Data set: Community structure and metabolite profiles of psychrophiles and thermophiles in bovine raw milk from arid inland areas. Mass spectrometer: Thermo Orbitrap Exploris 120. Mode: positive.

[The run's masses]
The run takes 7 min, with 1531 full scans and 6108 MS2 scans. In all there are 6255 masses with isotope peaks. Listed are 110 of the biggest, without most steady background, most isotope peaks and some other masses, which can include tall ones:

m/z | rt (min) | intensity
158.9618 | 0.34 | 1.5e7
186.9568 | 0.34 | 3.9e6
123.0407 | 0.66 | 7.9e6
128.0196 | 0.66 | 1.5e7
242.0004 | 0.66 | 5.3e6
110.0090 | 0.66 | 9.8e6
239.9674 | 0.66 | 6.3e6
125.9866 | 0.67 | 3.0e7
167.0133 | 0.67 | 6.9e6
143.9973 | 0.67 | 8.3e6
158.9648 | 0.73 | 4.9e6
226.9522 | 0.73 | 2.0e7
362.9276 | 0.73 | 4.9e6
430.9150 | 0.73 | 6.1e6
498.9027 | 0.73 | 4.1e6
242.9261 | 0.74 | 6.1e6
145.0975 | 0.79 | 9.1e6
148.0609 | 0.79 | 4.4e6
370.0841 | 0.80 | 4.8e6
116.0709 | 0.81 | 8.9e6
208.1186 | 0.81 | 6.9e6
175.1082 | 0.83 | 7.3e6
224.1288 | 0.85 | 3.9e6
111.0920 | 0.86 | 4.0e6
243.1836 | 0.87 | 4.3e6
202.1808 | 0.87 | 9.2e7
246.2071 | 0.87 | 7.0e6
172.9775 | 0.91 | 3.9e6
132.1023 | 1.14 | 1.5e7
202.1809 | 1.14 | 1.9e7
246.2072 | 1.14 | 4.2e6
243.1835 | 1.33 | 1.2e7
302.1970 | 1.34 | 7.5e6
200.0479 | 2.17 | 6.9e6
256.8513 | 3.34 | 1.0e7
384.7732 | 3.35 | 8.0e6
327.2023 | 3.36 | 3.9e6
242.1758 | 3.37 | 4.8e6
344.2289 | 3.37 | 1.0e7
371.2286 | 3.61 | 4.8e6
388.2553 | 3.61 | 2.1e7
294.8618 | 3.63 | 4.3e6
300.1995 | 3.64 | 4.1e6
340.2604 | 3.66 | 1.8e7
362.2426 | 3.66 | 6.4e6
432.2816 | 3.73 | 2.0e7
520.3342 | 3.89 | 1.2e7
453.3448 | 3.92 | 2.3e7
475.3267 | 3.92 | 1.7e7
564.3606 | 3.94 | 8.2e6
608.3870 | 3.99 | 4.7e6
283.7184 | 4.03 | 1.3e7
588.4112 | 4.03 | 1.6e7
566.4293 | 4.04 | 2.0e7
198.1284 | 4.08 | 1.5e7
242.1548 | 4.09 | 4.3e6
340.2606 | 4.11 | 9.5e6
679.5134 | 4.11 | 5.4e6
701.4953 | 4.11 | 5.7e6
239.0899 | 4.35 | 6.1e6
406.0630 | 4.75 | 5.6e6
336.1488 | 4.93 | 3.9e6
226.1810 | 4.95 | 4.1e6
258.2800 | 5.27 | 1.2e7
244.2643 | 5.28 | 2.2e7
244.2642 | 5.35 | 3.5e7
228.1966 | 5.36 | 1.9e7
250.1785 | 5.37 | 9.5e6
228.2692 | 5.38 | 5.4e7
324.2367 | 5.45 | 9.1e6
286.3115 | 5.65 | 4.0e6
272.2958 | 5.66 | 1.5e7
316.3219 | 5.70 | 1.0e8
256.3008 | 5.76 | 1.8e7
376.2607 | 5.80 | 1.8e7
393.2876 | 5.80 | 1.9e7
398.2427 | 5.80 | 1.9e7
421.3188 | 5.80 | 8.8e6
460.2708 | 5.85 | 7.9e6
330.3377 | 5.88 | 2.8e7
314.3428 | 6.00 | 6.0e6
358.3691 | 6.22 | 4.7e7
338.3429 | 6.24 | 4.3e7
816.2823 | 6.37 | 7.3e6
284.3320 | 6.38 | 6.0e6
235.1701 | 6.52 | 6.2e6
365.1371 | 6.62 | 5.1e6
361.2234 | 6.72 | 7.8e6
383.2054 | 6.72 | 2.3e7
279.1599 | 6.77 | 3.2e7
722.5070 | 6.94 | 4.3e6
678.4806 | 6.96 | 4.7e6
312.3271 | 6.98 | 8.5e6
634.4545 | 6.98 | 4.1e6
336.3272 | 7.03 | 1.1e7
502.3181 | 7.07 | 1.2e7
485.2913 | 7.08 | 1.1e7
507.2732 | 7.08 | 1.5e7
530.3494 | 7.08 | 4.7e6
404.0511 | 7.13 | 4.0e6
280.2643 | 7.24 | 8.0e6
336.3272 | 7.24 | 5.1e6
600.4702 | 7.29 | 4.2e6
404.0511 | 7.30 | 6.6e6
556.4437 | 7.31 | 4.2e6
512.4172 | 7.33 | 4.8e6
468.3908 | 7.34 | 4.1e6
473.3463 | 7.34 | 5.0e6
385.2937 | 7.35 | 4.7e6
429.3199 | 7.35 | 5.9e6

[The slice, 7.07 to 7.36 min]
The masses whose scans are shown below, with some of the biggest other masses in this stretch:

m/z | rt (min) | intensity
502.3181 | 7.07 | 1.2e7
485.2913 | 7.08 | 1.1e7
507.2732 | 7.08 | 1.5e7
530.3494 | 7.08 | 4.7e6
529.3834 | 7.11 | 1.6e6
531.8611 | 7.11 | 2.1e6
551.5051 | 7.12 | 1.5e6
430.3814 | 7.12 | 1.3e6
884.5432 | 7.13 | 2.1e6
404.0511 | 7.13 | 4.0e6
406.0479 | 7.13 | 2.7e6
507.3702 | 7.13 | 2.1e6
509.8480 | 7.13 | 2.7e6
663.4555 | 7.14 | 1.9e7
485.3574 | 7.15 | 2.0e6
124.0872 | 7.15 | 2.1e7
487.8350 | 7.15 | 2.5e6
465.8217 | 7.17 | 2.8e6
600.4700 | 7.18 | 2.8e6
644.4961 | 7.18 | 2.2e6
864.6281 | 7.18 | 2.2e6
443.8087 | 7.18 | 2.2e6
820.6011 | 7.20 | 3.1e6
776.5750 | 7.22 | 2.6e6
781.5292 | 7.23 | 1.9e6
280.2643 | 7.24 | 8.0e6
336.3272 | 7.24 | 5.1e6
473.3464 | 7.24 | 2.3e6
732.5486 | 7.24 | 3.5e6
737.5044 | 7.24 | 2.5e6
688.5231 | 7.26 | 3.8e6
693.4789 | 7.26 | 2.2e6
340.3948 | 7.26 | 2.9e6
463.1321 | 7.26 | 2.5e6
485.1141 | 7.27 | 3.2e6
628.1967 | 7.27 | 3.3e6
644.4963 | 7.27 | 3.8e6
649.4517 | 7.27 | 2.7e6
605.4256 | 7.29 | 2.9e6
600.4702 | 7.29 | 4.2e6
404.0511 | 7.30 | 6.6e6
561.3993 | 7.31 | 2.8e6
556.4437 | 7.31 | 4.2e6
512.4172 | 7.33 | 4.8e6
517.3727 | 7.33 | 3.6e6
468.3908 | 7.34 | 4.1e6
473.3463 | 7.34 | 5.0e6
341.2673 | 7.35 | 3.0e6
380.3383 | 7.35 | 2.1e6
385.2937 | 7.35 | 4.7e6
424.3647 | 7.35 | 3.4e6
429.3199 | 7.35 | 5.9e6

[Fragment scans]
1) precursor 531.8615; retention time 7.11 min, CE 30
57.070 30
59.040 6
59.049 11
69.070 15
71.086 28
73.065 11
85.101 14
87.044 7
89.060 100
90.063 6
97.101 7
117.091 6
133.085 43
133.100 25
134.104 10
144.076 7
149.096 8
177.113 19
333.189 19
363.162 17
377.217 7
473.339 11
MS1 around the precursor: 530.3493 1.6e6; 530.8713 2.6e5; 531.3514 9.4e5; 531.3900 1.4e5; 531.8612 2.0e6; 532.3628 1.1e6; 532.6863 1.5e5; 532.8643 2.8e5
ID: Reads as multiply charged ion. Another ion of the same compound would help confirm this. The spectrum may be mixed.

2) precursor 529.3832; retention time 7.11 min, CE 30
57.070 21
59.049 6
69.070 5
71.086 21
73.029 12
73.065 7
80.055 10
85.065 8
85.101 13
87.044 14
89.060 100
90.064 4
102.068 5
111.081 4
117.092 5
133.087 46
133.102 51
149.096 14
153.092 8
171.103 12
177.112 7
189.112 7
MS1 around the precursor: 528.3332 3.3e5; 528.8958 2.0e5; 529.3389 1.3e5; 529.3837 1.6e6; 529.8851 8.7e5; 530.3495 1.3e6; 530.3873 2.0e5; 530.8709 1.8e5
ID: Reads as multiply charged ion. Another ion of the same compound would help confirm this.

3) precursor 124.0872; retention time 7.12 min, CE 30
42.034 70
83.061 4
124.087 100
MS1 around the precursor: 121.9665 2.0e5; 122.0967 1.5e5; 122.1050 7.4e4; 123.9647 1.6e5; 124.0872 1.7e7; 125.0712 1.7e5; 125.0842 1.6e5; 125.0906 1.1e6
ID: Likely formula C6H9N3 ([M+H]+, ion C6H10N3+).
Peaks:
- m/z 124.087 C6H10N3+ (precursor)
- m/z 83.061 C4H7N2+
- m/z 42.034 C2H4N+
Candidates for C6H9N3 [M+H]+, with the chance of each:
- 2,4,6-trimethyl-1,3,5-triazine, Cc1nc(C)nc(C)n1, p=43%
- 3,3'-Iminobispropanenitrile, N#CCCNCCC#N, p=10%
- 2,5-dimethylpyrimidin-4-amine, Cc1ncc(C)c(N)n1, p=3%
- not listed, p=44%

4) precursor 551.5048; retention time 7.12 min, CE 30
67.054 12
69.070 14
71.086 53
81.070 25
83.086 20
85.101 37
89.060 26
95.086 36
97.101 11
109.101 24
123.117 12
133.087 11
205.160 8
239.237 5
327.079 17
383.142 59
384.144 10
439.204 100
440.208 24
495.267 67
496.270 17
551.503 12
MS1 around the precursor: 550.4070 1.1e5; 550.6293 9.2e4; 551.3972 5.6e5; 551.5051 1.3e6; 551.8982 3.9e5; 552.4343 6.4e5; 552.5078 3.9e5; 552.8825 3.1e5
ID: Ion formula C35H67O4+; adduct and structure open.

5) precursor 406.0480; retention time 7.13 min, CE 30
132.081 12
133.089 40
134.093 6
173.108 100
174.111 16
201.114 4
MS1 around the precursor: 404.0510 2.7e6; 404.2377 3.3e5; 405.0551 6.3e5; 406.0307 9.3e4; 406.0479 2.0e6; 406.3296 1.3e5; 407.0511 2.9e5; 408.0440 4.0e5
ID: Low-mass fragments fit 173.108 C11H13N2+, 132.081 C9H10N+. No formula scored well. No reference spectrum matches.

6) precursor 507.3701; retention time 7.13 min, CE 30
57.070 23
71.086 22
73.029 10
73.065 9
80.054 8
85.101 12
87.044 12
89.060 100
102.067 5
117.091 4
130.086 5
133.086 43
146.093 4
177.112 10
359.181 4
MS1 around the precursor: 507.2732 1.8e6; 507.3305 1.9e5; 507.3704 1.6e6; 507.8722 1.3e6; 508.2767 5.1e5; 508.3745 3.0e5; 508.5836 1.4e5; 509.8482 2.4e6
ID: Reads as multiply charged ion. Another ion of the same compound would help confirm this. The spectrum may be mixed.

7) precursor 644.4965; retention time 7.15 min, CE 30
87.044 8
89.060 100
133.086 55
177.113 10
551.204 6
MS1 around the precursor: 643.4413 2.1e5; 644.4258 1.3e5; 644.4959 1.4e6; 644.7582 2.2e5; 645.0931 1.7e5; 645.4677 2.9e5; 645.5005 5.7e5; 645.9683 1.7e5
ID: Likely formula C32H66O11 ([M+NH4]+, ion C32H70NO11+). Likely class: Organooxygen compounds.
Peaks:
- m/z 177.113 C8H17O4+
- m/z 133.086 C6H13O3+
- m/z 89.060 C4H9O2+
- m/z 87.044 C4H7O2+
Candidates for C32H66O11 [M+NH4]+, with the chance of each:
- CCCCCCCCCCCCOCCOCCOCCOCCOCCOCCOCCOCCOCCOCCO, p=37%
- CC(C)CC(C)CC(CC(C)C)OCCOCCOCCOCCOCCOCCOCCOCCOCCOCCO, p=6%
- CCCCCCCCCCC(C)OCCOCCOCCOCCOCCOCCOCCOCCOCCOCCO (in silico), p=4%
- not listed, p=53%

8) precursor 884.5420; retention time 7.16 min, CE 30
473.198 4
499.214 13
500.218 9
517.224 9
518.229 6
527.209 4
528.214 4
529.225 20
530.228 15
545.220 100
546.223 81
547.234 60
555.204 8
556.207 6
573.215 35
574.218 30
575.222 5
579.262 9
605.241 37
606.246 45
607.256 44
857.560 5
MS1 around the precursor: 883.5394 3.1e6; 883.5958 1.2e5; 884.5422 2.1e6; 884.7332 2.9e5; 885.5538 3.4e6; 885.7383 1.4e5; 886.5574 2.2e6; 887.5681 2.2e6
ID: [M+H]+ of C55H70N4O6; a weak lead is C=CC1=C(C=O)c2cc3[nH]c(cc4nc(c5c6[nH]c(cc1n2)c(C)c6C(=O)C5C(=O)OC)C(CCC(=O)OCC=C(C)CCCC(C)CCCC(C)CCCC(C)C)C4C)c(C)c3C=C or something close to it. The selected precursor is its M+1 isotope peak.

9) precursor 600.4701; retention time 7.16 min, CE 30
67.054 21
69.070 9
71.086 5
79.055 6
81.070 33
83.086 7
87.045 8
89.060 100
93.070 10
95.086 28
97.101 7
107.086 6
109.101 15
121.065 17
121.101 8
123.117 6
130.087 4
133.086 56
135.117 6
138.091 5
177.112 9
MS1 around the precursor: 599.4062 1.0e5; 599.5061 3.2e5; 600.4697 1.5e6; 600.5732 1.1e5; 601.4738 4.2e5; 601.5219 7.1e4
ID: [M+NH4]+ of C30H62O10; a weak lead is Polidocanol, CCCCCCCCCCCCOCCOCCOCCOCCOCCOCCOCCOCCOCCO or something close to it.
Peaks:
- m/z 177.112 C8H17O4+
- m/z 135.117 C10H15+
- m/z 133.086 C6H13O3+
- m/z 123.117 C9H15+
- m/z 121.101 C9H13+
- m/z 121.065 C8H9O+
- m/z 109.101 C8H13+
- m/z 107.086 C8H11+
- m/z 97.101 C7H13+
- m/z 95.086 C7H11+
- m/z 93.070 C7H9+
- m/z 89.060 C4H9O2+
- m/z 87.045 C4H7O2+
- m/z 83.086 C6H11+
- m/z 81.070 C6H9+
- m/z 79.055 C6H7+
- m/z 71.086 C5H11+
- m/z 69.070 C5H9+
- m/z 67.054 C5H7+

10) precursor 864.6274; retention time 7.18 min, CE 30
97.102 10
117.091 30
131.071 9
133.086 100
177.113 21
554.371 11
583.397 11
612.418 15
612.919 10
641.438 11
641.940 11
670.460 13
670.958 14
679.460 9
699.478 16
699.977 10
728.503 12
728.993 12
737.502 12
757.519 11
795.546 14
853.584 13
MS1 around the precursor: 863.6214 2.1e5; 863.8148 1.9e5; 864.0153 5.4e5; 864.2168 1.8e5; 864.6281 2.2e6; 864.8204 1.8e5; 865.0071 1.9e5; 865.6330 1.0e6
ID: Low-mass fragments fit 133.086 C6H13O3+, 131.071 C6H11O3+, 117.091 C6H13O2+, 97.102 C7H13+. No formula scored well. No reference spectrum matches.

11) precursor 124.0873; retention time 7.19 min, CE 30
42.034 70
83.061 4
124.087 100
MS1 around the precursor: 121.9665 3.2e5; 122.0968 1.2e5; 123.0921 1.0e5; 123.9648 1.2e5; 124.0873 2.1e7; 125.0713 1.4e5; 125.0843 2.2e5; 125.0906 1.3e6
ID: Likely formula C6H9N3 ([M+H]+, ion C6H10N3+).
Peaks:
- m/z 124.087 C6H10N3+ (precursor)
- m/z 83.061 C4H7N2+
- m/z 42.034 C2H4N+
Candidates for C6H9N3 [M+H]+, with the chance of each:
- 2,4,6-trimethyl-1,3,5-triazine, Cc1nc(C)nc(C)n1, p=43%
- 3,3'-Iminobispropanenitrile, N#CCCNCCC#N, p=10%
- 2,5-dimethylpyrimidin-4-amine, Cc1ncc(C)c(N)n1, p=3%
- not listed, p=44%

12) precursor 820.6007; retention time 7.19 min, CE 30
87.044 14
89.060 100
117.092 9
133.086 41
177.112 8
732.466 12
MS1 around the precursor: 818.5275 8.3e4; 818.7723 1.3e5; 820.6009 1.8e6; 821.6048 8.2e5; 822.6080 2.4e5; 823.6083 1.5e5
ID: [M+NH4]+ of C40H82O15; a weak lead is CCCCCCCCCCCCOCCOCCOCCOCCOCCOCCOCCOCCOCCOCCOCCOCCOCCOCCO or something close to it.
Peaks:
- m/z 177.112 C8H17O4+
- m/z 133.086 C6H13O3+
- m/z 117.092 C6H13O2+
- m/z 89.060 C4H9O2+
- m/z 87.044 C4H7O2+

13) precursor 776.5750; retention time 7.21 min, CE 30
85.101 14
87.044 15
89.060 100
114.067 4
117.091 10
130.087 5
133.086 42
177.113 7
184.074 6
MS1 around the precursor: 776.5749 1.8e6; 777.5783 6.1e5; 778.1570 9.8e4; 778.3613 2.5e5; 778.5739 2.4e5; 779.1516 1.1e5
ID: Likely formula C38H78O14 ([M+NH4]+, ion C38H82NO14+). Likely class: Organooxygen compounds.
Peaks:
- m/z 177.113 C8H17O4+
- m/z 133.086 C6H13O3+
- m/z 117.091 C6H13O2+
- m/z 89.060 C4H9O2+
- m/z 87.044 C4H7O2+
- m/z 85.101 C6H13+

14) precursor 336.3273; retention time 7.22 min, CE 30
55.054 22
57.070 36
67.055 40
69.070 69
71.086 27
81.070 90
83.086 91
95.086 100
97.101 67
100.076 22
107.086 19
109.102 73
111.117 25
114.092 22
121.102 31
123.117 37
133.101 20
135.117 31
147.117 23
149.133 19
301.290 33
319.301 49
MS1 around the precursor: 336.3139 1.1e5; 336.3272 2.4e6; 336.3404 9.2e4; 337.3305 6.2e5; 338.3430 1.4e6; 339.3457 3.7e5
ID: Likely formula C22H41NO ([M+H]+, ion C22H42NO+).
Peaks:
- m/z 319.301 C22H39O+
- m/z 301.290 C22H37+
- m/z 149.133 C11H17+
- m/z 147.117 C11H15+
- m/z 135.117 C10H15+
- m/z 133.101 C10H13+
- m/z 123.117 C9H15+
- m/z 121.102 C9H13+
- m/z 114.092 C6H12NO+
- m/z 111.117 C8H15+
- m/z 109.102 C8H13+
- m/z 107.086 C8H11+
- m/z 100.076 C5H10NO+
- m/z 97.101 C7H13+
- m/z 95.086 C7H11+
- m/z 83.086 C6H11+
- m/z 81.070 C6H9+
- m/z 71.086 C5H11+
- m/z 69.070 C5H9+
- m/z 67.055 C5H7+
- m/z 57.070 C4H9+
- m/z 55.054 C4H7+

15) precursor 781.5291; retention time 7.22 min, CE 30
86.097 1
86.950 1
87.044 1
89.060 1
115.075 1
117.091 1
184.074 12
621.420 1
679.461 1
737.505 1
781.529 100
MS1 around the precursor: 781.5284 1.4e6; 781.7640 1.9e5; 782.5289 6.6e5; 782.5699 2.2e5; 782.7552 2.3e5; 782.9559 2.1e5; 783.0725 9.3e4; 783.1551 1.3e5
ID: Appears at about the same time as scan 13, and together they fit one molecule, C38H78O14, as [M+NH4]+ there and [M+Na]+ here. Going by this scan only: Low-mass fragments fit 117.091 C6H13O2+, 115.075 C6H11O2+, 86.097 C5H12N+. No formula scored well. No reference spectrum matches.

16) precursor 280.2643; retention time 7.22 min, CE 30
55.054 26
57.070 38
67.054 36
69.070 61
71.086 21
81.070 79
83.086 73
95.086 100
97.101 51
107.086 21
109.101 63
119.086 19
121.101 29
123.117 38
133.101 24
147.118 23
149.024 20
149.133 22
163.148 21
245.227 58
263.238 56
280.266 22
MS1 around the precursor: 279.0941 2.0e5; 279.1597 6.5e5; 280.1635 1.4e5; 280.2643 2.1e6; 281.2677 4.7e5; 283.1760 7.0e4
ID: A weak lead: FA 18:2 amide, C18H33NO, [M+H]+.
Peaks:
- m/z 280.266 C18H34NO+ (precursor)
- m/z 263.238 C18H31O+
- m/z 245.227 C18H29+
- m/z 163.148 C12H19+
- m/z 149.133 C11H17+
- m/z 147.118 C11H15+
- m/z 133.101 C10H13+
- m/z 123.117 C9H15+
- m/z 121.101 C9H13+
- m/z 119.086 C9H11+
- m/z 109.101 C8H13+
- m/z 107.086 C8H11+
- m/z 97.101 C7H13+
- m/z 95.086 C7H11+
- m/z 83.086 C6H11+
- m/z 81.070 C6H9+
- m/z 71.086 C5H11+
- m/z 69.070 C5H9+
- m/z 67.054 C5H7+
- m/z 57.070 C4H9+
- m/z 55.054 C4H7+

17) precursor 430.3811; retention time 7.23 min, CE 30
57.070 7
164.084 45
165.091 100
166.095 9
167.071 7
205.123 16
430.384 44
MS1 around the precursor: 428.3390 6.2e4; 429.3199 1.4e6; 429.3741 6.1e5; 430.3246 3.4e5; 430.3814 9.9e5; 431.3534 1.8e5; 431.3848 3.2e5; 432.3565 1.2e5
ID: Low-mass fragments fit 167.071 C9H11O3+, 165.091 C10H13O2+, 57.070 C4H9+. No formula scored well. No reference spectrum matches.

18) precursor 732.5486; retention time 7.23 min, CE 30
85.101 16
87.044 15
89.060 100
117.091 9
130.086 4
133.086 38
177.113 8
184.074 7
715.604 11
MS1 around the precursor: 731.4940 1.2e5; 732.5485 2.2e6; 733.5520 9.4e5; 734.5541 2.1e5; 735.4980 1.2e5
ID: [M+NH4]+ of C36H74O13; a weak lead is CCCCCCCCCCCCOCCOCCOCCOCCOCCOCCOCCOCCOCCOCCOCCOCCO or something close to it. Likely class: Organooxygen compounds.
Peaks:
- m/z 177.113 C8H17O4+
- m/z 133.086 C6H13O3+
- m/z 117.091 C6H13O2+
- m/z 89.060 C4H9O2+
- m/z 87.044 C4H7O2+
- m/z 85.101 C6H13+

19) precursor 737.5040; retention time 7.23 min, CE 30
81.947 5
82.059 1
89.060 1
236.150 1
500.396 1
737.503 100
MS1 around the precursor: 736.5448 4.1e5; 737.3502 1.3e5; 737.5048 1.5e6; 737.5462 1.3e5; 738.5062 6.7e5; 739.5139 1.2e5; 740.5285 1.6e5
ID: Comes out with scan 18, and the two masses fit one molecule, C36H74O13, as [M+NH4]+ there and [M+Na]+ here. The ion is then C36H74NaO13+.

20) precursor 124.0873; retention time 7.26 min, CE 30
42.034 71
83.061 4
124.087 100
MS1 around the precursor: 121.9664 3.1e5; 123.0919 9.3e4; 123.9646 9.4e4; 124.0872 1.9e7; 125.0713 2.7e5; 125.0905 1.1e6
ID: Likely formula C6H9N3 ([M+H]+, ion C6H10N3+).
Peaks:
- m/z 124.087 C6H10N3+ (precursor)
- m/z 83.061 C4H7N2+
- m/z 42.034 C2H4N+
Candidates for C6H9N3 [M+H]+, with the chance of each:
- 2,4,6-trimethyl-1,3,5-triazine, Cc1nc(C)nc(C)n1, p=43%
- 3,3'-Iminobispropanenitrile, N#CCCNCCC#N, p=10%
- 2,5-dimethylpyrimidin-4-amine, Cc1ncc(C)c(N)n1, p=3%
- not listed, p=44%

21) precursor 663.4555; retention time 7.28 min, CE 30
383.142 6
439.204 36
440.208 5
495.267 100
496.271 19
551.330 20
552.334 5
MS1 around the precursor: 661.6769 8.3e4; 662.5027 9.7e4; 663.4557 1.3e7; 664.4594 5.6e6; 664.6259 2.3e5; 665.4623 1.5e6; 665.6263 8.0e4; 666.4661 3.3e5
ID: [M+H]+ of C42H63O4P, probably Tris(2,4-di-tert-butylphenyl)phosphate, CC(C)(C)c1ccc(OP(=O)(Oc2ccc(C(C)(C)C)cc2C(C)(C)C)Oc2ccc(C(C)(C)C)cc2C(C)(C)C)c(C(C)(C)C)c1.
Peaks:
- m/z 551.330 C34H48O4P+
- m/z 495.267 C30H40O4P+
- m/z 439.204 C26H32O4P+
- m/z 383.142 C22H24O4P+
Candidates for C42H63O4P [M+H]+, with the chance of each:
- Tris(2,4-di-tert-butylphenyl)phosphate, CC(C)(C)c1ccc(OP(=O)(Oc2ccc(C(C)(C)C)cc2C(C)(C)C)Oc2ccc(C(C)(C)C)cc2C(C)(C)C)c(C(C)(C)C)c1, p=83%
- not listed, p=17%

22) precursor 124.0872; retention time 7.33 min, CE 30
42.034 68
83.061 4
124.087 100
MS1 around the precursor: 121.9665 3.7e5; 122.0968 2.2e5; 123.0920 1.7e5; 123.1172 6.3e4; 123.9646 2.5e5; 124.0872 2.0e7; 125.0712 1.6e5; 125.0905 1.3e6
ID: Likely formula C6H9N3 ([M+H]+, ion C6H10N3+).
Peaks:
- m/z 124.087 C6H10N3+ (precursor)
- m/z 83.061 C4H7N2+
- m/z 42.034 C2H4N+
Candidates for C6H9N3 [M+H]+, with the chance of each:
- 2,4,6-trimethyl-1,3,5-triazine, Cc1nc(C)nc(C)n1, p=43%
- 3,3'-Iminobispropanenitrile, N#CCCNCCC#N, p=10%
- 2,5-dimethylpyrimidin-4-amine, Cc1ncc(C)c(N)n1, p=3%
- not listed, p=44%

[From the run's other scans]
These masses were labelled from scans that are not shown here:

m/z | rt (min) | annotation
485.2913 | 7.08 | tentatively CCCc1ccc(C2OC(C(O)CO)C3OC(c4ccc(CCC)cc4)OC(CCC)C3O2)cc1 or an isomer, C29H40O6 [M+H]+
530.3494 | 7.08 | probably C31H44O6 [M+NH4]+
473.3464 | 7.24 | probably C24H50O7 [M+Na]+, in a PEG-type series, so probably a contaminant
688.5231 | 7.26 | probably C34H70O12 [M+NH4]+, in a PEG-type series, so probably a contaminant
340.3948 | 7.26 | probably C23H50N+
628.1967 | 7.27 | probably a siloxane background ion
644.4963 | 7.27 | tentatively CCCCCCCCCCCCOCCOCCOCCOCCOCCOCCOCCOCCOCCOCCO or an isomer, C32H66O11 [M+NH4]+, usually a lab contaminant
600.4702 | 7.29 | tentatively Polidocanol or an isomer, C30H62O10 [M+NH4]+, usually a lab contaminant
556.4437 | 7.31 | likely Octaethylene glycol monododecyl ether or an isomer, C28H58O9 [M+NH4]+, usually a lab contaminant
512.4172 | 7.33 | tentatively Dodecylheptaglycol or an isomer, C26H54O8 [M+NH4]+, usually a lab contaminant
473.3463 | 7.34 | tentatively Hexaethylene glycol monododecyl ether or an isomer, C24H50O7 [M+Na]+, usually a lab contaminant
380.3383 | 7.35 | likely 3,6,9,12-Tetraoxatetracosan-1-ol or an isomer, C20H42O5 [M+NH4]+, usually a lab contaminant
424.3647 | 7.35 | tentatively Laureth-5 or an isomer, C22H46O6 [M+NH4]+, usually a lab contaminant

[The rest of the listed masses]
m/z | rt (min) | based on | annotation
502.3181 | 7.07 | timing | probably [M+NH4]+ of the molecule that gives 485.2913 (C29H40O6)
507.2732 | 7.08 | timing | probably [M+Na]+ of the molecule that gives 485.2913 (C29H40O6)
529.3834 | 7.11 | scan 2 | probably a multiply charged ion, in a PEG-type series, so probably a contaminant
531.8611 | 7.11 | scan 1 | probably a multiply charged ion, in a PEG-type series, so probably a contaminant
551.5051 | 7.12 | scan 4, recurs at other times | probably C35H67O4+ (perhaps background, or a peak's tail)
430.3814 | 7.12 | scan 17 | unlabelled
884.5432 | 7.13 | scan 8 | perhaps an isotope peak of C55H71N4O6+
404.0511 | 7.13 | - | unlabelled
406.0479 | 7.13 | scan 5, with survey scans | probably an isotope peak of 404.0511
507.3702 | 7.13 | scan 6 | probably a multiply charged ion, in a PEG-type series, so probably a contaminant
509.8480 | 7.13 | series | likely an ethoxylated polymer, in a series with steps of C2H4O
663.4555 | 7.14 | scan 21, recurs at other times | likely Tris(2,4-di-tert-butylphenyl)phosphate, C42H63O4P [M+H]+, usually a lab contaminant (perhaps background, or a peak's tail)
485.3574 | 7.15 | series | likely an ethoxylated polymer, in a series with steps of C2H4O
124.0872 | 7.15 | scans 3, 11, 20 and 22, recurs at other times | probably C6H9N3 [M+H]+ (perhaps background, or a peak's tail)
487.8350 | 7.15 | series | likely an ethoxylated polymer, in a series with steps of C2H4O
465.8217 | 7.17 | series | likely an ethoxylated polymer, in a series with steps of C2H4O
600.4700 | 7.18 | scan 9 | tentatively Polidocanol or an isomer, C30H62O10 [M+NH4]+, usually a lab contaminant
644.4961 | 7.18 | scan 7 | probably C32H66O11 [M+NH4]+
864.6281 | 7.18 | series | likely an ethoxylated polymer, in a series with steps of C2H4O
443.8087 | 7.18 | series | likely an ethoxylated polymer, in a series with steps of C2H4O
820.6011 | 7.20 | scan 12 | tentatively CCCCCCCCCCCCOCCOCCOCCOCCOCCOCCOCCOCCOCCOCCOCCOCCOCCOCCO or an isomer, C40H82O15 [M+NH4]+, usually a lab contaminant
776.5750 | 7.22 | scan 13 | probably C38H78O14 [M+NH4]+, in a PEG-type series, so probably a contaminant
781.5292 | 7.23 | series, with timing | probably [M+Na]+ of the molecule that gives 776.5750 (C38H78O14), in a PEG-type series, so probably a contaminant
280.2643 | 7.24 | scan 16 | tentatively FA 18:2 amide, C18H33NO [M+H]+
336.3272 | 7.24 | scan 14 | probably C22H41NO [M+H]+
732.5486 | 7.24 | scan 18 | tentatively CCCCCCCCCCCCOCCOCCOCCOCCOCCOCCOCCOCCOCCOCCOCCOCCO or an isomer, C36H74O13 [M+NH4]+, usually a lab contaminant
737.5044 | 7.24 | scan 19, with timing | probably [M+Na]+ of the molecule that gives 732.5486 (C36H74O13), usually a lab contaminant
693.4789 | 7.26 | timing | probably [M+Na]+ of the molecule that gives 688.5231 (C34H70O12), in a PEG-type series, so probably a contaminant
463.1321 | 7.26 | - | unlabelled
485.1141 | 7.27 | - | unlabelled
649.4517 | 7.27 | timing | probably [M+Na]+ of the molecule that gives 644.4963 (tentatively CCCCCCCCCCCCOCCOCCOCCOCCOCCOCCOCCOCCOCCOCCO or an isomer), usually a lab contaminant
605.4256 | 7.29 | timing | probably [M+Na]+ of the molecule that gives 600.4702 (tentatively Polidocanol or an isomer), usually a lab contaminant
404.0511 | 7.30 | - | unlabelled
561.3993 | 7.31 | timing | probably [M+Na]+ of the molecule that gives 556.4437 (likely Octaethylene glycol monododecyl ether or an isomer), usually a lab contaminant
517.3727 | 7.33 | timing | probably [M+Na]+ of the molecule that gives 512.4172 (tentatively Dodecylheptaglycol or an isomer), usually a lab contaminant
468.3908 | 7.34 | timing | probably [M+NH4]+ of the molecule that gives 473.3463 (tentatively Hexaethylene glycol monododecyl ether or an isomer), usually a lab contaminant
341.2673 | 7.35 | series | likely an ethoxylated polymer, in a series with steps of C2H4O
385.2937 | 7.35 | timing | probably [M+Na]+ of the molecule that gives 380.3383 (likely 3,6,9,12-Tetraoxatetracosan-1-ol or an isomer), usually a lab contaminant
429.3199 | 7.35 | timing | probably [M+Na]+ of the molecule that gives 424.3647 (tentatively Laureth-5 or an isomer), usually a lab contaminant

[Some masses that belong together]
- At 7.08 min, 3 masses probably come from one molecule, tentatively CCCc1ccc(C2OC(C(O)CO)C3OC(c4ccc(CCC)cc4)OC(CCC)C3O2)cc1 or an isomer (C29H40O6): 485.2913 [M+H]+, 507.2732 [M+Na]+ and 502.3181 [M+NH4]+.
- At 7.22 min, 2 masses probably come from one molecule, C38H78O14, in a PEG-type series, so probably a contaminant: 776.5750 [M+NH4]+ and 781.5292 [M+Na]+.
- At 7.24 min, 2 masses probably come from one molecule, tentatively CCCCCCCCCCCCOCCOCCOCCOCCOCCOCCOCCOCCOCCOCCOCCOCCO or an isomer (C36H74O13), usually a lab contaminant: 732.5486 [M+NH4]+ and 737.5044 [M+Na]+.
- At 7.26 min, 2 masses probably come from one molecule, C34H70O12, in a PEG-type series, so probably a contaminant: 688.5231 [M+NH4]+ and 693.4789 [M+Na]+.
- At 7.27 min, 2 masses probably come from one molecule, tentatively CCCCCCCCCCCCOCCOCCOCCOCCOCCOCCOCCOCCOCCOCCO or an isomer (C32H66O11), usually a lab contaminant: 644.4963 [M+NH4]+ and 649.4517 [M+Na]+.
- At 7.29 min, 2 masses probably come from one molecule, tentatively Polidocanol or an isomer (C30H62O10), usually a lab contaminant: 600.4702 [M+NH4]+ and 605.4256 [M+Na]+.
- At 7.31 min, 2 masses probably come from one molecule, likely Octaethylene glycol monododecyl ether or an isomer (C28H58O9), usually a lab contaminant: 556.4437 [M+NH4]+ and 561.3993 [M+Na]+.
- At 7.33 min, 2 masses probably come from one molecule, tentatively Dodecylheptaglycol or an isomer (C26H54O8), usually a lab contaminant: 512.4172 [M+NH4]+ and 517.3727 [M+Na]+.
- At 7.34 min, 2 masses probably come from one molecule, tentatively Hexaethylene glycol monododecyl ether or an isomer (C24H50O7), usually a lab contaminant: 473.3463 [M+Na]+ and 468.3908 [M+NH4]+.
- At 7.35 min, 2 masses probably come from one molecule, likely 3,6,9,12-Tetraoxatetracosan-1-ol or an isomer (C20H42O5), usually a lab contaminant: 380.3383 [M+NH4]+ and 385.2937 [M+Na]+.
- At 7.35 min, 2 masses probably come from one molecule, tentatively Laureth-5 or an isomer (C22H46O6), usually a lab contaminant: 424.3647 [M+NH4]+ and 429.3199 [M+Na]+.